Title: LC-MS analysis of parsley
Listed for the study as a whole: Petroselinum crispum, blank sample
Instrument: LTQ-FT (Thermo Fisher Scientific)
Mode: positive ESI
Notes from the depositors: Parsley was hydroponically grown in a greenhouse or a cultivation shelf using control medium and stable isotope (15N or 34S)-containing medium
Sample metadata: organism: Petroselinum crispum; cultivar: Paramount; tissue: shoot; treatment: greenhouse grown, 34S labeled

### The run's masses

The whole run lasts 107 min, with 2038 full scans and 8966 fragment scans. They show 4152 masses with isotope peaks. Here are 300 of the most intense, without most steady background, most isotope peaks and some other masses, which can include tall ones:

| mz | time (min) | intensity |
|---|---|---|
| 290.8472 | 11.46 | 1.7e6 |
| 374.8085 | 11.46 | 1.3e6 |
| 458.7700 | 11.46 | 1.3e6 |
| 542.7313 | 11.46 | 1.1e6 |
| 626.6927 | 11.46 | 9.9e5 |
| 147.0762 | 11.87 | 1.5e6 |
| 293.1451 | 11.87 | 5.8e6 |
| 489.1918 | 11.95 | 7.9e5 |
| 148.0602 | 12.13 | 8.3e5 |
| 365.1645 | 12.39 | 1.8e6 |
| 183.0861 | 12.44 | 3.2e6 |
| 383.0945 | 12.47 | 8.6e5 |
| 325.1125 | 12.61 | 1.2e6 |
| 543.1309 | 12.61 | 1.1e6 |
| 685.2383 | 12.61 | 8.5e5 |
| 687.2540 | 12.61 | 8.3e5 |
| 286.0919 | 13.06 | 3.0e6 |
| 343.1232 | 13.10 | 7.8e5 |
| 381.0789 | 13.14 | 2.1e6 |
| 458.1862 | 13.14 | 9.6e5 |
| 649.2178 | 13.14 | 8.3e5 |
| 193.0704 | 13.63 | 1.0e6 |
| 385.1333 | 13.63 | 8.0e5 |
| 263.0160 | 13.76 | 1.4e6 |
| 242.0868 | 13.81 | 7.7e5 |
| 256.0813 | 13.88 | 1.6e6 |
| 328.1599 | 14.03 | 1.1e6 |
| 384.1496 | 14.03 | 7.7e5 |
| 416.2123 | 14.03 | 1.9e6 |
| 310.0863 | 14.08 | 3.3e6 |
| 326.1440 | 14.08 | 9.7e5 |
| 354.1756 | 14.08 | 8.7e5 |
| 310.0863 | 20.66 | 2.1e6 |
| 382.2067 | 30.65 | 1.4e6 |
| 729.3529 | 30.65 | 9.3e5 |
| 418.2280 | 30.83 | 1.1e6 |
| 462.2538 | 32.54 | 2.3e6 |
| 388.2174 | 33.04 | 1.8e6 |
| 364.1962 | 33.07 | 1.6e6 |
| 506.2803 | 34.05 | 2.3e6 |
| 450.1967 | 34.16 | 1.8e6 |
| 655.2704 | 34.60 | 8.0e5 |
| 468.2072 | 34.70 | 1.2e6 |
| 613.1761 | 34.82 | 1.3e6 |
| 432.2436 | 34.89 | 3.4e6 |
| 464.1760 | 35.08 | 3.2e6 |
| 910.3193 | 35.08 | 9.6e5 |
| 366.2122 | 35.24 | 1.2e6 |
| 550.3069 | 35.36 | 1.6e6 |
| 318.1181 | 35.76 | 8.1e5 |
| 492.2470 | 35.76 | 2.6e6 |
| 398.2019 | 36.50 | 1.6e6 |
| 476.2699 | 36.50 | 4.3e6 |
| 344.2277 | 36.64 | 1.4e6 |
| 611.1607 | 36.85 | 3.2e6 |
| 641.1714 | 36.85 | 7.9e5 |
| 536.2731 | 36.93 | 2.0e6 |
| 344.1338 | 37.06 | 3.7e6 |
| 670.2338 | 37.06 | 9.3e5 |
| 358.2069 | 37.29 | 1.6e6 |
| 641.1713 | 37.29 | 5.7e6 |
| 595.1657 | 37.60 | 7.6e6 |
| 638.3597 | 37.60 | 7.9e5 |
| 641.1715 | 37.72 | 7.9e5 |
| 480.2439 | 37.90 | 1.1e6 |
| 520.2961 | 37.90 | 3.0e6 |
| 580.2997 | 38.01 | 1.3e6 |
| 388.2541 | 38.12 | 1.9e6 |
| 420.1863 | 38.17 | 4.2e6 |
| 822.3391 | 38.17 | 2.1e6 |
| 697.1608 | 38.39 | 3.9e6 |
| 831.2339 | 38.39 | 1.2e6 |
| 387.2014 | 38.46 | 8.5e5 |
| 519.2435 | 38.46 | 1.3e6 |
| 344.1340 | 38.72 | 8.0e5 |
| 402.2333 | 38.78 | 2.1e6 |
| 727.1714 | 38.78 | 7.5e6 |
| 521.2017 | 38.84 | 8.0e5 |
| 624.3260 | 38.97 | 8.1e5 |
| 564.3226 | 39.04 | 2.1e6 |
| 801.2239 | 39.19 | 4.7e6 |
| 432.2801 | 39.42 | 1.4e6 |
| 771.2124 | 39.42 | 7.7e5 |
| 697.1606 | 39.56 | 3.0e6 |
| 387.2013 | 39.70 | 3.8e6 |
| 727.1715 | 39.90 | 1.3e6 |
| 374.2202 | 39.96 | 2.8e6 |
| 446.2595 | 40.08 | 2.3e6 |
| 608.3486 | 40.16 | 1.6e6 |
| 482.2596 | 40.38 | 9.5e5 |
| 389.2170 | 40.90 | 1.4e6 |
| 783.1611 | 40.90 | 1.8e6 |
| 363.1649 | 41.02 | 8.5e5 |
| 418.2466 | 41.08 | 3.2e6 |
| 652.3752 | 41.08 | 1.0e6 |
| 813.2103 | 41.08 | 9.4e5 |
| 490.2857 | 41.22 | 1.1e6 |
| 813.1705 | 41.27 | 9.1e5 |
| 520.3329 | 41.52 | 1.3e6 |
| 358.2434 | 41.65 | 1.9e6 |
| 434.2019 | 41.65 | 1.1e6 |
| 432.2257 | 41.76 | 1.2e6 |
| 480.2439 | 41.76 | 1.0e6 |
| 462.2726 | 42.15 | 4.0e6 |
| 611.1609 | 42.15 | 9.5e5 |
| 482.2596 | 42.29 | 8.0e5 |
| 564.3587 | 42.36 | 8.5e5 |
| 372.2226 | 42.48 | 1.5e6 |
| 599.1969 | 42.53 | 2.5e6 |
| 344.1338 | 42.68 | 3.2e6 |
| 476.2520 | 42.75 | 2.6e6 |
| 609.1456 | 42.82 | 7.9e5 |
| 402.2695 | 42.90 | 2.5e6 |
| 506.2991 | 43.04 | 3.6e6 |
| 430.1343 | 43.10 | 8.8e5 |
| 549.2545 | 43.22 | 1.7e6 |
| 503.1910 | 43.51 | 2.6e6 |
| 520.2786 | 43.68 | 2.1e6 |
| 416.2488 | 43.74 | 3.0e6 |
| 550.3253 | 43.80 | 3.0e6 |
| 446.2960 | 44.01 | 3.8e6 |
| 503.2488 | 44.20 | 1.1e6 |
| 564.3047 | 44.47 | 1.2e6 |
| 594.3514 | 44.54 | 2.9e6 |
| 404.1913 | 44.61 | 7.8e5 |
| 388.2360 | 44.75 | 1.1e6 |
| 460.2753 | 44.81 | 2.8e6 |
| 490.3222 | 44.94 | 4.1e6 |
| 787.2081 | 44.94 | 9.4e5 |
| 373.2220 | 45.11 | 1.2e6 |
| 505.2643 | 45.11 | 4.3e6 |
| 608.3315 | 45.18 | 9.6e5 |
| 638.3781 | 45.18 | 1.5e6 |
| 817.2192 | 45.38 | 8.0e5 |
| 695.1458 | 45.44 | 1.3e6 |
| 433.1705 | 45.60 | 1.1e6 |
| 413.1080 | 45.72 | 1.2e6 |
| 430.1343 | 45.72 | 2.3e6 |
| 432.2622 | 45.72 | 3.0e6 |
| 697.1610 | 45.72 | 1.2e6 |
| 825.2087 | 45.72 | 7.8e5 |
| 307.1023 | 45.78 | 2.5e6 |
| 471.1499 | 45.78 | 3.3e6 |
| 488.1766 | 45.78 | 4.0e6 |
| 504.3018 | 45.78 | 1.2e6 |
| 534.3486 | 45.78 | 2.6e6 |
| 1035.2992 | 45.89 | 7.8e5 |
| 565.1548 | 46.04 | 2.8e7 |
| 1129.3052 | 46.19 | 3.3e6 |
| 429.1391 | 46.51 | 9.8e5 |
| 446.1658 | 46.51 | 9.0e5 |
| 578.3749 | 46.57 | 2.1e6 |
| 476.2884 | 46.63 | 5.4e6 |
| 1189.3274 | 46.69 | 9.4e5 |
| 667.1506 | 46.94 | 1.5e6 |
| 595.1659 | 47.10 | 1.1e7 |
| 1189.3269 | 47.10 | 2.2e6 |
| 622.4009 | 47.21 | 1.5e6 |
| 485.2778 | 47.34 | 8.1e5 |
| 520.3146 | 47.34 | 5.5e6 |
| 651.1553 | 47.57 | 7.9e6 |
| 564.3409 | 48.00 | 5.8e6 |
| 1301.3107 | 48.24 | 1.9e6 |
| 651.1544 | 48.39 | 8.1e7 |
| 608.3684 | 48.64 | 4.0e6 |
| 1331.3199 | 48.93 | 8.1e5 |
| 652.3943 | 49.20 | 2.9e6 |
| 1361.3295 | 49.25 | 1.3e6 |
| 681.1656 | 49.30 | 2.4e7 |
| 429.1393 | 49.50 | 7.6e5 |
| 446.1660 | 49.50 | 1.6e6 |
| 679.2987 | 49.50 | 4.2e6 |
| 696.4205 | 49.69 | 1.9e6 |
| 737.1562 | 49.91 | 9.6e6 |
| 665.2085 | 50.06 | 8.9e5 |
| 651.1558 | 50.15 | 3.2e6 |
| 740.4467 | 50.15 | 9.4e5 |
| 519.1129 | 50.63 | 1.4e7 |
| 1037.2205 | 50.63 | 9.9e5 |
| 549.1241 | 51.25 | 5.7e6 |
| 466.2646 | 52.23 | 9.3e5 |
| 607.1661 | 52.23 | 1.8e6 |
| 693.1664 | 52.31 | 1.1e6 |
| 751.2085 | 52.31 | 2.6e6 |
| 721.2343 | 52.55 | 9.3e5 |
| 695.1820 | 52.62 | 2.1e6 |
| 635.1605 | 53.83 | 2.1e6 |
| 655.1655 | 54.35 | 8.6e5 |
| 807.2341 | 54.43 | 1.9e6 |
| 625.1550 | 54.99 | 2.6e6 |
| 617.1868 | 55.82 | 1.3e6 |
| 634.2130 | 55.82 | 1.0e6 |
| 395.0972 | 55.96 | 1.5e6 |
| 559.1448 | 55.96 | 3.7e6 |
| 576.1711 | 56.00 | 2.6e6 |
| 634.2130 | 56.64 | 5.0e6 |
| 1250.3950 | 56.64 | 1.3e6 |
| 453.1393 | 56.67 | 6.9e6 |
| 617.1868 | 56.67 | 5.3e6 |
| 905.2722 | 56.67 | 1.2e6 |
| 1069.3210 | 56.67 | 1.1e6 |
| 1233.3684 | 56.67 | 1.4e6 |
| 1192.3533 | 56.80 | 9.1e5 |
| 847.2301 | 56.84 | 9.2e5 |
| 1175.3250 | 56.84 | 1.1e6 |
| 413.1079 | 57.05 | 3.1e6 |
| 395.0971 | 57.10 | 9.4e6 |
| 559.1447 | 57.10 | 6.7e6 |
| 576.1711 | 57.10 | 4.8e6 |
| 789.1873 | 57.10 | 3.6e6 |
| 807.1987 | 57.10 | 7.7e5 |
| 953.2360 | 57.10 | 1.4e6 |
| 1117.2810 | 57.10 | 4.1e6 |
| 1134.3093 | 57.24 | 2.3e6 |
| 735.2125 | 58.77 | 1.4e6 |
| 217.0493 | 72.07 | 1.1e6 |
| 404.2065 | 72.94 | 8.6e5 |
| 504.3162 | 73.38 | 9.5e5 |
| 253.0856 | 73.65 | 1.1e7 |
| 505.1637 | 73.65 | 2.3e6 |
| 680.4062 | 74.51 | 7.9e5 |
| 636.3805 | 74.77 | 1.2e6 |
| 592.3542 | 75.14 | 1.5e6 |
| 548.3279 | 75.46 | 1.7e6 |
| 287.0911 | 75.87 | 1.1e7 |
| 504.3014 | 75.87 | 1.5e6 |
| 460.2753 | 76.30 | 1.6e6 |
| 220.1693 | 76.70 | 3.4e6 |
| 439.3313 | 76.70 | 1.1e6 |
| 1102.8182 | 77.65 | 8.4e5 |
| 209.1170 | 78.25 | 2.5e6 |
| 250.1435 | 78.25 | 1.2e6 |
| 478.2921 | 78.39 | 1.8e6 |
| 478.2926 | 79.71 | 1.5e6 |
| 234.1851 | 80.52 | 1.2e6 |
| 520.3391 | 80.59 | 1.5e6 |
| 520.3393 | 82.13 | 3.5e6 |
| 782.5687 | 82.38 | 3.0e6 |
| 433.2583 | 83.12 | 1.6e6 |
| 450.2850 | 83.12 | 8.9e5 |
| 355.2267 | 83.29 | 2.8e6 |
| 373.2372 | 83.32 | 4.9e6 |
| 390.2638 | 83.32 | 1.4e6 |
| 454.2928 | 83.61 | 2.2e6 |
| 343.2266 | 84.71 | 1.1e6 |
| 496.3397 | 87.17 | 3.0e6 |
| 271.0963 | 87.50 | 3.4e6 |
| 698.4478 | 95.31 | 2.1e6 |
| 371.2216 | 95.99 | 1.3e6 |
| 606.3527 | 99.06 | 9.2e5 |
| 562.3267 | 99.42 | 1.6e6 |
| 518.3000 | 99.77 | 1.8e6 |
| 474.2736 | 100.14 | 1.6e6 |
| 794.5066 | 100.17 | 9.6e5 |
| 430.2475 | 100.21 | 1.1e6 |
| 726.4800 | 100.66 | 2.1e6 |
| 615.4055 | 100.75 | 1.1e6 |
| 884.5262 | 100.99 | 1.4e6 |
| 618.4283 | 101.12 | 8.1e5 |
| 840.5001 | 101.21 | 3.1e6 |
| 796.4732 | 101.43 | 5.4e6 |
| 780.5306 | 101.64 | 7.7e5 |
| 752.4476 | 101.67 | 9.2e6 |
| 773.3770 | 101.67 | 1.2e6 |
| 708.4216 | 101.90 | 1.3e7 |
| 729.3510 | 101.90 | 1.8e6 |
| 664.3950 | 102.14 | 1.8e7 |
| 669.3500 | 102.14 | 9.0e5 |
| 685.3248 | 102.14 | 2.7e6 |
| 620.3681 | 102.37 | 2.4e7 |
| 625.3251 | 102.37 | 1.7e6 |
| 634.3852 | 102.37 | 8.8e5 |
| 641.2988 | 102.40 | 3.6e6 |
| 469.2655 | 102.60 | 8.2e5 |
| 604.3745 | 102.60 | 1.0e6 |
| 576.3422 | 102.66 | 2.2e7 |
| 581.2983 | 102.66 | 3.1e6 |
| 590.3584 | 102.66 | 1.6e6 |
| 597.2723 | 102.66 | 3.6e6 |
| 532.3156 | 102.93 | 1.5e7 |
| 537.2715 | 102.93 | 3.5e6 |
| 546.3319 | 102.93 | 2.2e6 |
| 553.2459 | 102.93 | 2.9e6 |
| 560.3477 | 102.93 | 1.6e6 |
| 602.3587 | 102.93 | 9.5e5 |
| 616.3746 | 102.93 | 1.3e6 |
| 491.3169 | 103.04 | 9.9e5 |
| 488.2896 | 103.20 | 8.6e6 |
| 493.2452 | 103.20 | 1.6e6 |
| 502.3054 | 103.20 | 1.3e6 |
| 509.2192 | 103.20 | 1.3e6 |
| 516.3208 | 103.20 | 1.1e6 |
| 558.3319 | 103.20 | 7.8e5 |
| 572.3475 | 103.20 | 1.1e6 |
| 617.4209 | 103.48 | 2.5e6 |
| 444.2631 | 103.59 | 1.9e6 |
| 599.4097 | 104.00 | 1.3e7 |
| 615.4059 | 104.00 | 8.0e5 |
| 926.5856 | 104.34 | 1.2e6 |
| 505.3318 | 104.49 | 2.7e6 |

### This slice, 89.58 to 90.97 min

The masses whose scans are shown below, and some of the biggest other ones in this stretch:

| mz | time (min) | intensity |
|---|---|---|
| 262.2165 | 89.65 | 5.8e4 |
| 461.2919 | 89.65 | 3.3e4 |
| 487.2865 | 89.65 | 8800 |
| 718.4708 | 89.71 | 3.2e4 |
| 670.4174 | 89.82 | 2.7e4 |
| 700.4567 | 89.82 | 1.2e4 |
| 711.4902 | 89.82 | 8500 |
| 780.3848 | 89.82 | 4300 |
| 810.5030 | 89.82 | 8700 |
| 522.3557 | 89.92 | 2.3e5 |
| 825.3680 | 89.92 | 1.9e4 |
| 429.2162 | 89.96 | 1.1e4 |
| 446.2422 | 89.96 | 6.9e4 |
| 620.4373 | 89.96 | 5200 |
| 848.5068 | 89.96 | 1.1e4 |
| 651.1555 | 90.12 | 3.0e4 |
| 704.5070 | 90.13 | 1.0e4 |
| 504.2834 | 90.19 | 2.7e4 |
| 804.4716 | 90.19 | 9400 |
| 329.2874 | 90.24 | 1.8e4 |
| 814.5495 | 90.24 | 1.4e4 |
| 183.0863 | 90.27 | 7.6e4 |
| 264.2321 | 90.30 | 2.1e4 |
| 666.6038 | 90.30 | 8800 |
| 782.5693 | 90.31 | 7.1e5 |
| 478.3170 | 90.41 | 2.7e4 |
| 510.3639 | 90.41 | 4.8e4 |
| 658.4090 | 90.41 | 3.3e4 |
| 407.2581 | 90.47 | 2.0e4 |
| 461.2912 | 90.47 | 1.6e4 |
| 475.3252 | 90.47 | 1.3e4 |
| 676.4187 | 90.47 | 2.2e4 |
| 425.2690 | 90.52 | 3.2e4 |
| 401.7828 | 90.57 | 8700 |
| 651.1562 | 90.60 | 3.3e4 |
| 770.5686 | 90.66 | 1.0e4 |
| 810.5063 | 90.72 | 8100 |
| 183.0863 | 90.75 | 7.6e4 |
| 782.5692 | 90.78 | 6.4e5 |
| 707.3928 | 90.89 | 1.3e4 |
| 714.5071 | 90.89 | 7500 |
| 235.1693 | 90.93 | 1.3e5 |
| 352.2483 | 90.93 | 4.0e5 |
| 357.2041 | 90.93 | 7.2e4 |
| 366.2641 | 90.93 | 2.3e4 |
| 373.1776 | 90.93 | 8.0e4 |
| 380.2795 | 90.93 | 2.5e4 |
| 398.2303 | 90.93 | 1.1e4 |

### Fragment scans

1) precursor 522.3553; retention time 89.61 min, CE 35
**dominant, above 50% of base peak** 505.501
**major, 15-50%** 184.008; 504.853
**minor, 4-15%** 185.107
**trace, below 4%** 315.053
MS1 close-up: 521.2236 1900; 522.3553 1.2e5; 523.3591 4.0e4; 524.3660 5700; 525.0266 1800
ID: Ion formula probably C26H53NO7P+. This scan alone may not settle the call. Some main peaks are unassigned, so the spectrum may be mixed.

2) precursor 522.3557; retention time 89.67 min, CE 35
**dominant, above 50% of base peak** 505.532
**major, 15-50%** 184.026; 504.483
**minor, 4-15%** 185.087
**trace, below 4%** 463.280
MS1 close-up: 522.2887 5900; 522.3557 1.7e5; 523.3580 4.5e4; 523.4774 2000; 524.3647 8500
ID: Ion formula probably C26H53NO7P+. This scan alone may not settle the call. Some main peaks are unassigned, so the spectrum may be mixed.

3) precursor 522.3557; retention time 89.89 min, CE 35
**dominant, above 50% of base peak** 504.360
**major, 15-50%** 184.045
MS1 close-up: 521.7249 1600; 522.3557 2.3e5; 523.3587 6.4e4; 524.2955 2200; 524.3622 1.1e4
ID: Ion formula probably C26H53NO7P+. This scan alone may not settle the call. Some main peaks are unassigned, so the spectrum may be mixed.

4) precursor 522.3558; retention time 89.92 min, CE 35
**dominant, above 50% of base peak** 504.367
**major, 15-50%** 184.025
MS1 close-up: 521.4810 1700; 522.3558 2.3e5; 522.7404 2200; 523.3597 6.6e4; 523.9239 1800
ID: Ion formula probably C26H53NO7P+. This scan alone may not settle the call. Some main peaks are unassigned, so the spectrum may be mixed.

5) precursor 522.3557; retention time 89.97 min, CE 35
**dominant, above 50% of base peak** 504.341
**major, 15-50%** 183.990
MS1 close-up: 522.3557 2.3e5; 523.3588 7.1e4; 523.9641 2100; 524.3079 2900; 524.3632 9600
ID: Ion formula probably C26H53NO7P+. This scan alone may not settle the call.

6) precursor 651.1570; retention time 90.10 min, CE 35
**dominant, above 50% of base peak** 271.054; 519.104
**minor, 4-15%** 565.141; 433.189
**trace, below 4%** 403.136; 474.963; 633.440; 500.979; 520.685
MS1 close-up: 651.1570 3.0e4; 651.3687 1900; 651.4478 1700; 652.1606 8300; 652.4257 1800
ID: Candidate ion formulas, none certain: C26H35O17S+ 0.44.

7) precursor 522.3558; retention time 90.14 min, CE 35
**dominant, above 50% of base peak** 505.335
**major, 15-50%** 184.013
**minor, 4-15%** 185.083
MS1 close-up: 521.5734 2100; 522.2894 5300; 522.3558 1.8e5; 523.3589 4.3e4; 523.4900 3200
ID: Ion formula probably C26H53NO7P+. This scan alone may not settle the call.

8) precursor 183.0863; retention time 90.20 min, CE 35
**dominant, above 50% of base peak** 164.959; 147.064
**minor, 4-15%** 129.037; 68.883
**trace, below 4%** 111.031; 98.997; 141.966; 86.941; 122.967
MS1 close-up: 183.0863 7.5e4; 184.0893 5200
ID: Ion formula probably C6H15O6+. Some main peaks are unassigned, so the spectrum may be mixed.

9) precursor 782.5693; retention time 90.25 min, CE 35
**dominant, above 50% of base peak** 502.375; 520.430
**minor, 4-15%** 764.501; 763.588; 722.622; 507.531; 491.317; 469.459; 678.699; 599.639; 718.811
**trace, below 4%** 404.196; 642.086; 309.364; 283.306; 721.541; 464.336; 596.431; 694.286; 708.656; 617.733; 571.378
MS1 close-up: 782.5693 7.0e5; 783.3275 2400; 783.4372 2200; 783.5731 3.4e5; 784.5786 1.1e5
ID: Ion formula probably C44H81NO8P+.

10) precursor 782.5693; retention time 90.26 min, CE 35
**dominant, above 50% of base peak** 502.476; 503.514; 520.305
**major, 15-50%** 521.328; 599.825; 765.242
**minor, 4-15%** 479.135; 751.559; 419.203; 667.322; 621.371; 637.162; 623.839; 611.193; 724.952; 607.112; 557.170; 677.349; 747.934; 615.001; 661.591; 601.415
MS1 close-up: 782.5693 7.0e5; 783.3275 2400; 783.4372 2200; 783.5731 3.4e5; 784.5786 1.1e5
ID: Probably PC 36:4, C44H80NO8P, as [M+H]+.
Peak assignments:
  m/z 521.328 C29H48NO5P+•
  m/z 520.305 C25H47NO8P+

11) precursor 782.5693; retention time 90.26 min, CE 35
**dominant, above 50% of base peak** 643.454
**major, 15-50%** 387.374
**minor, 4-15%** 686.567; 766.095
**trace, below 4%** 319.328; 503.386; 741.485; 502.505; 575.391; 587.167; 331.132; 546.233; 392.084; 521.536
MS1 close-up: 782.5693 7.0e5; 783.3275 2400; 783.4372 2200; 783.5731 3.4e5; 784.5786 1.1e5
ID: Probably PC 36:4, C44H80NO8P, as [M+H]+.
Peak assignments:
  m/z 643.454 C35H66NO7P+•

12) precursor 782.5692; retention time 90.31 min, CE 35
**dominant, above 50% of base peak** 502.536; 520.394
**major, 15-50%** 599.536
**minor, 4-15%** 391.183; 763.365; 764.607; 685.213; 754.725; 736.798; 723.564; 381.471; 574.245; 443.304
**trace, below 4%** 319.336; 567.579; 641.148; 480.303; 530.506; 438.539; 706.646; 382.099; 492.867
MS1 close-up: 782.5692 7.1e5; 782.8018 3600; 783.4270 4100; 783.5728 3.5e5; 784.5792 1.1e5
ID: Probably PC 36:4, C44H80NO8P, as [M+H]+.
Peak assignments:
  m/z 502.536 C35H68N+

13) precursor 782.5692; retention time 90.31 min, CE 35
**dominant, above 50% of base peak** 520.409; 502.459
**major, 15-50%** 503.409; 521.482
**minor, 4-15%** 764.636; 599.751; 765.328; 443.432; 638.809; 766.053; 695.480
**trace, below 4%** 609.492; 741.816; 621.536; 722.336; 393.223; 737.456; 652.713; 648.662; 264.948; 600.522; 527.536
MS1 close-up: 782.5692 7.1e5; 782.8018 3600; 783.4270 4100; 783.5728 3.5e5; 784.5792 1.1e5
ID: Ion formula probably C44H81NO8P+. This scan alone may not settle the call.

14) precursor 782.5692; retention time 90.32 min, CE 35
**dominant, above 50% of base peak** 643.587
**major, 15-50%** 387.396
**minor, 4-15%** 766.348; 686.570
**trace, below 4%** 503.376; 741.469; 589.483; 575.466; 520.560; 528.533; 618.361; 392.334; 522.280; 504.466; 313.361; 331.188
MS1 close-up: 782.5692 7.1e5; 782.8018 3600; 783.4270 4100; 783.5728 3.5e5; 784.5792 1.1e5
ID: Ion formula probably C44H81NO8P+.

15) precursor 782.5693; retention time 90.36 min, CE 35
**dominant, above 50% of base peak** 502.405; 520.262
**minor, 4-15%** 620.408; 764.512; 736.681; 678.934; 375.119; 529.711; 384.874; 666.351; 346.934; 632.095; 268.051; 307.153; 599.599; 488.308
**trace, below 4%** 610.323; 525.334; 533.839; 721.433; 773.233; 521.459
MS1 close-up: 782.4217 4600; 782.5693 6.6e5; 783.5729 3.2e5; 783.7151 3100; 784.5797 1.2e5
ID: Ion formula probably C44H81NO8P+. This scan alone may not settle the call.

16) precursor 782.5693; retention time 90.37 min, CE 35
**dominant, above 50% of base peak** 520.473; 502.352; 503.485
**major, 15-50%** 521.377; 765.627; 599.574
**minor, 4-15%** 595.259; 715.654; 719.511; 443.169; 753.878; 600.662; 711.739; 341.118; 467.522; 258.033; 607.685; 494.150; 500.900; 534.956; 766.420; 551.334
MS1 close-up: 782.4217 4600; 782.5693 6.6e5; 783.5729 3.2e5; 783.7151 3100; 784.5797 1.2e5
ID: Tentatively the lipid PC 36:4 (C44H80NO8P, [M+H]+).
Peak assignments:
  m/z 599.574 C41H75O2+
  m/z 521.377 C31H54O4P+
  m/z 520.473 C33H62NO3+
  m/z 258.033 C13H9NO3P+

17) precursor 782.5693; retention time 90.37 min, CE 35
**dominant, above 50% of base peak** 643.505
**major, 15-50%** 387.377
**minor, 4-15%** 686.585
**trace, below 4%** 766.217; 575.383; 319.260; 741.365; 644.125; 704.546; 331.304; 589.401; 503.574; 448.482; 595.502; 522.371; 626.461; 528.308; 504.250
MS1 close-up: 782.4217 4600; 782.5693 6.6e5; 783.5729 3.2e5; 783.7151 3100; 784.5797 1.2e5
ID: Ion formula probably C44H81NO8P+. Class: Glycerophospholipids.
Peak assignments:
  m/z 643.505 C37H72O6P+

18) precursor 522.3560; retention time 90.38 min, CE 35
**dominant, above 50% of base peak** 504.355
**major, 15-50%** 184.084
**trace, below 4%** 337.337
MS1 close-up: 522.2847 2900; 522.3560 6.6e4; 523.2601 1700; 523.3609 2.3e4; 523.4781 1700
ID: Ion formula probably C26H53NO7P+. This scan alone may not settle the call. Some main peaks are unassigned, so the spectrum may be mixed.

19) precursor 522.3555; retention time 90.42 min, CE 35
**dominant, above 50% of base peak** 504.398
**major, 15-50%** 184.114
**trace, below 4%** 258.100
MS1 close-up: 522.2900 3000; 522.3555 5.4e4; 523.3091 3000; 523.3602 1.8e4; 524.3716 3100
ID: Ion formula probably C26H53NO7P+. This scan alone may not settle the call. Some main peaks are unassigned, so the spectrum may be mixed.

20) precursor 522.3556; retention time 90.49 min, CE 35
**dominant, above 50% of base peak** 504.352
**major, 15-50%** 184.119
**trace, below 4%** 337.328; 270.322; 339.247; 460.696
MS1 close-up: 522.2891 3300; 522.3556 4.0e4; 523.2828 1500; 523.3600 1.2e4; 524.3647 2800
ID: Ion formula probably C26H53NO7P+. This scan alone may not settle the call.

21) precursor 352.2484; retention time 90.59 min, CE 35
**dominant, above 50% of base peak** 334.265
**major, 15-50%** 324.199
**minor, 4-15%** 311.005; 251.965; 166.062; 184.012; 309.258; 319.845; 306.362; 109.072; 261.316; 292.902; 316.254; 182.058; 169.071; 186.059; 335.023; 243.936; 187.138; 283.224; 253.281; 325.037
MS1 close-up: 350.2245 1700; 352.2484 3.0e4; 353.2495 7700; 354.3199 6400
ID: Ion formula probably C20H34NO4+. This scan alone may not settle the call. Some main peaks are unassigned, so the spectrum may be mixed.

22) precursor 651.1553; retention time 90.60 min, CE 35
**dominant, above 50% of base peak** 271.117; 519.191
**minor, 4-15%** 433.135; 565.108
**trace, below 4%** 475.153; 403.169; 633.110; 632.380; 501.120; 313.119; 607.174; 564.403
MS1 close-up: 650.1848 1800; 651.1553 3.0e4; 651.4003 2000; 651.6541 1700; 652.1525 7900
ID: Candidate ion formulas, none certain: C21H37N2O17P2+ 0.37.

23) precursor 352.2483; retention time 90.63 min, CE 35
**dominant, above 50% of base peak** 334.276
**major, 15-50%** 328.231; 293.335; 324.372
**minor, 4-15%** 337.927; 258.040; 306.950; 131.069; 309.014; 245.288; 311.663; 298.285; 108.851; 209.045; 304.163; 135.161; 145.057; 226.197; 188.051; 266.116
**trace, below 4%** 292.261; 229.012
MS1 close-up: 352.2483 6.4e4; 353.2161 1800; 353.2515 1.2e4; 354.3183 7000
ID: Ion formula probably C20H34NO4+. Some main peaks are unassigned, so the spectrum may be mixed.

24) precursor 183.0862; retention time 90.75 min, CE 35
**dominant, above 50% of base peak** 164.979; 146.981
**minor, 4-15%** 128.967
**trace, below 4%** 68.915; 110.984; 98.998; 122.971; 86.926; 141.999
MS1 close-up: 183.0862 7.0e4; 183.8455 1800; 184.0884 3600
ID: Reads as siloxane background ion. This scan alone may not settle the call.

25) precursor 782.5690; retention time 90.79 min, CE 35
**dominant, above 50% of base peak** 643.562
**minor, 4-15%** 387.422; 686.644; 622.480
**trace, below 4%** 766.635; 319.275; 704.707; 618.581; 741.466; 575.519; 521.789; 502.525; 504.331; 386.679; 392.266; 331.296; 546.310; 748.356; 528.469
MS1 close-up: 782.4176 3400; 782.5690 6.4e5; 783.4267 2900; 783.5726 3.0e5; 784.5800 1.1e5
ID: Ion formula probably C44H81NO8P+.

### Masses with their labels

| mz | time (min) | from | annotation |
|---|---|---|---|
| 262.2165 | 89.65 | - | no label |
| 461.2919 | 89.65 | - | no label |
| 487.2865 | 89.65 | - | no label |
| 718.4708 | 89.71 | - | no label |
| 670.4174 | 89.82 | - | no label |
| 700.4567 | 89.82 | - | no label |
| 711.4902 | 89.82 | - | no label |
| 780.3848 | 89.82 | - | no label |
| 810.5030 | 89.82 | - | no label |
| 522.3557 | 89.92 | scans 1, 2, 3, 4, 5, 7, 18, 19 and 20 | tentatively C26H53NO7P+ (the spectrum may be mixed) |
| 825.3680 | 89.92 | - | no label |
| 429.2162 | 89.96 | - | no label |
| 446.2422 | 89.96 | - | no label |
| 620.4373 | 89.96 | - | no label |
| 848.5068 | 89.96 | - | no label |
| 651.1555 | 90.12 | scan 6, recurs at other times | no label (perhaps background, or a peak's tail) |
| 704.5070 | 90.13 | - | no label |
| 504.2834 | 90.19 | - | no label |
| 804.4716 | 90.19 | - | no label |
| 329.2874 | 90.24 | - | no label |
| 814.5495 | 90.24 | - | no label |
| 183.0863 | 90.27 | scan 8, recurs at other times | tentatively C6H15O6+ (the spectrum may be mixed) (perhaps background, or a peak's tail) |
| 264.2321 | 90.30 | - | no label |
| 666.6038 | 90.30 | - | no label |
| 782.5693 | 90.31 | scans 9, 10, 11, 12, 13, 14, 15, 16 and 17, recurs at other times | likely PC 36:4, C44H80NO8P [M+H]+ (perhaps background, or a peak's tail) |
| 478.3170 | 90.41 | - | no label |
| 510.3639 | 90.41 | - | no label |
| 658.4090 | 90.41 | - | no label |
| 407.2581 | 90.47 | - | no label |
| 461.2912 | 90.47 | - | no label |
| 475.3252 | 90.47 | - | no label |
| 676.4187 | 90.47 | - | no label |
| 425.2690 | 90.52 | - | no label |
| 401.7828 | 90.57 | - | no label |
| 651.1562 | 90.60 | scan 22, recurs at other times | no label (perhaps background, or a peak's tail) |
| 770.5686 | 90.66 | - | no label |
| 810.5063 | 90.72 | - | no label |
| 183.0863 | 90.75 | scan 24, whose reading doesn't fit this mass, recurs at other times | no label (perhaps background, or a peak's tail) |
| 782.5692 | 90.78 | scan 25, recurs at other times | tentatively C44H81NO8P+ (perhaps background, or a peak's tail) |
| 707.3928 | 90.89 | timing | probably [2M+K]+ of the molecule that gives 352.2483 (tentatively C20H30O4) |
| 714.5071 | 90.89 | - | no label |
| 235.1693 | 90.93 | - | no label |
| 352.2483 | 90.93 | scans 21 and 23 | tentatively C20H34NO4+ (the spectrum may be mixed), which with 357.2041, 373.1776 and 707.3928 fits [M+NH4]+ of C20H30O4 |
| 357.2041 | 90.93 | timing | probably [M+Na]+ of the molecule that gives 352.2483 (tentatively C20H30O4) |
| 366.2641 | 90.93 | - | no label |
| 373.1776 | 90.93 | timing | probably [M+K]+ of the molecule that gives 352.2483 (tentatively C20H30O4) |
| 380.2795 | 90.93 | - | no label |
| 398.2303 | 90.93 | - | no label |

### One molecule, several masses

- At 90.93 min, 4 masses probably come from one molecule, C20H30O4: 352.2483 [M+NH4]+, 357.2041 [M+Na]+, 373.1776 [M+K]+ and 707.3928 [2M+K]+.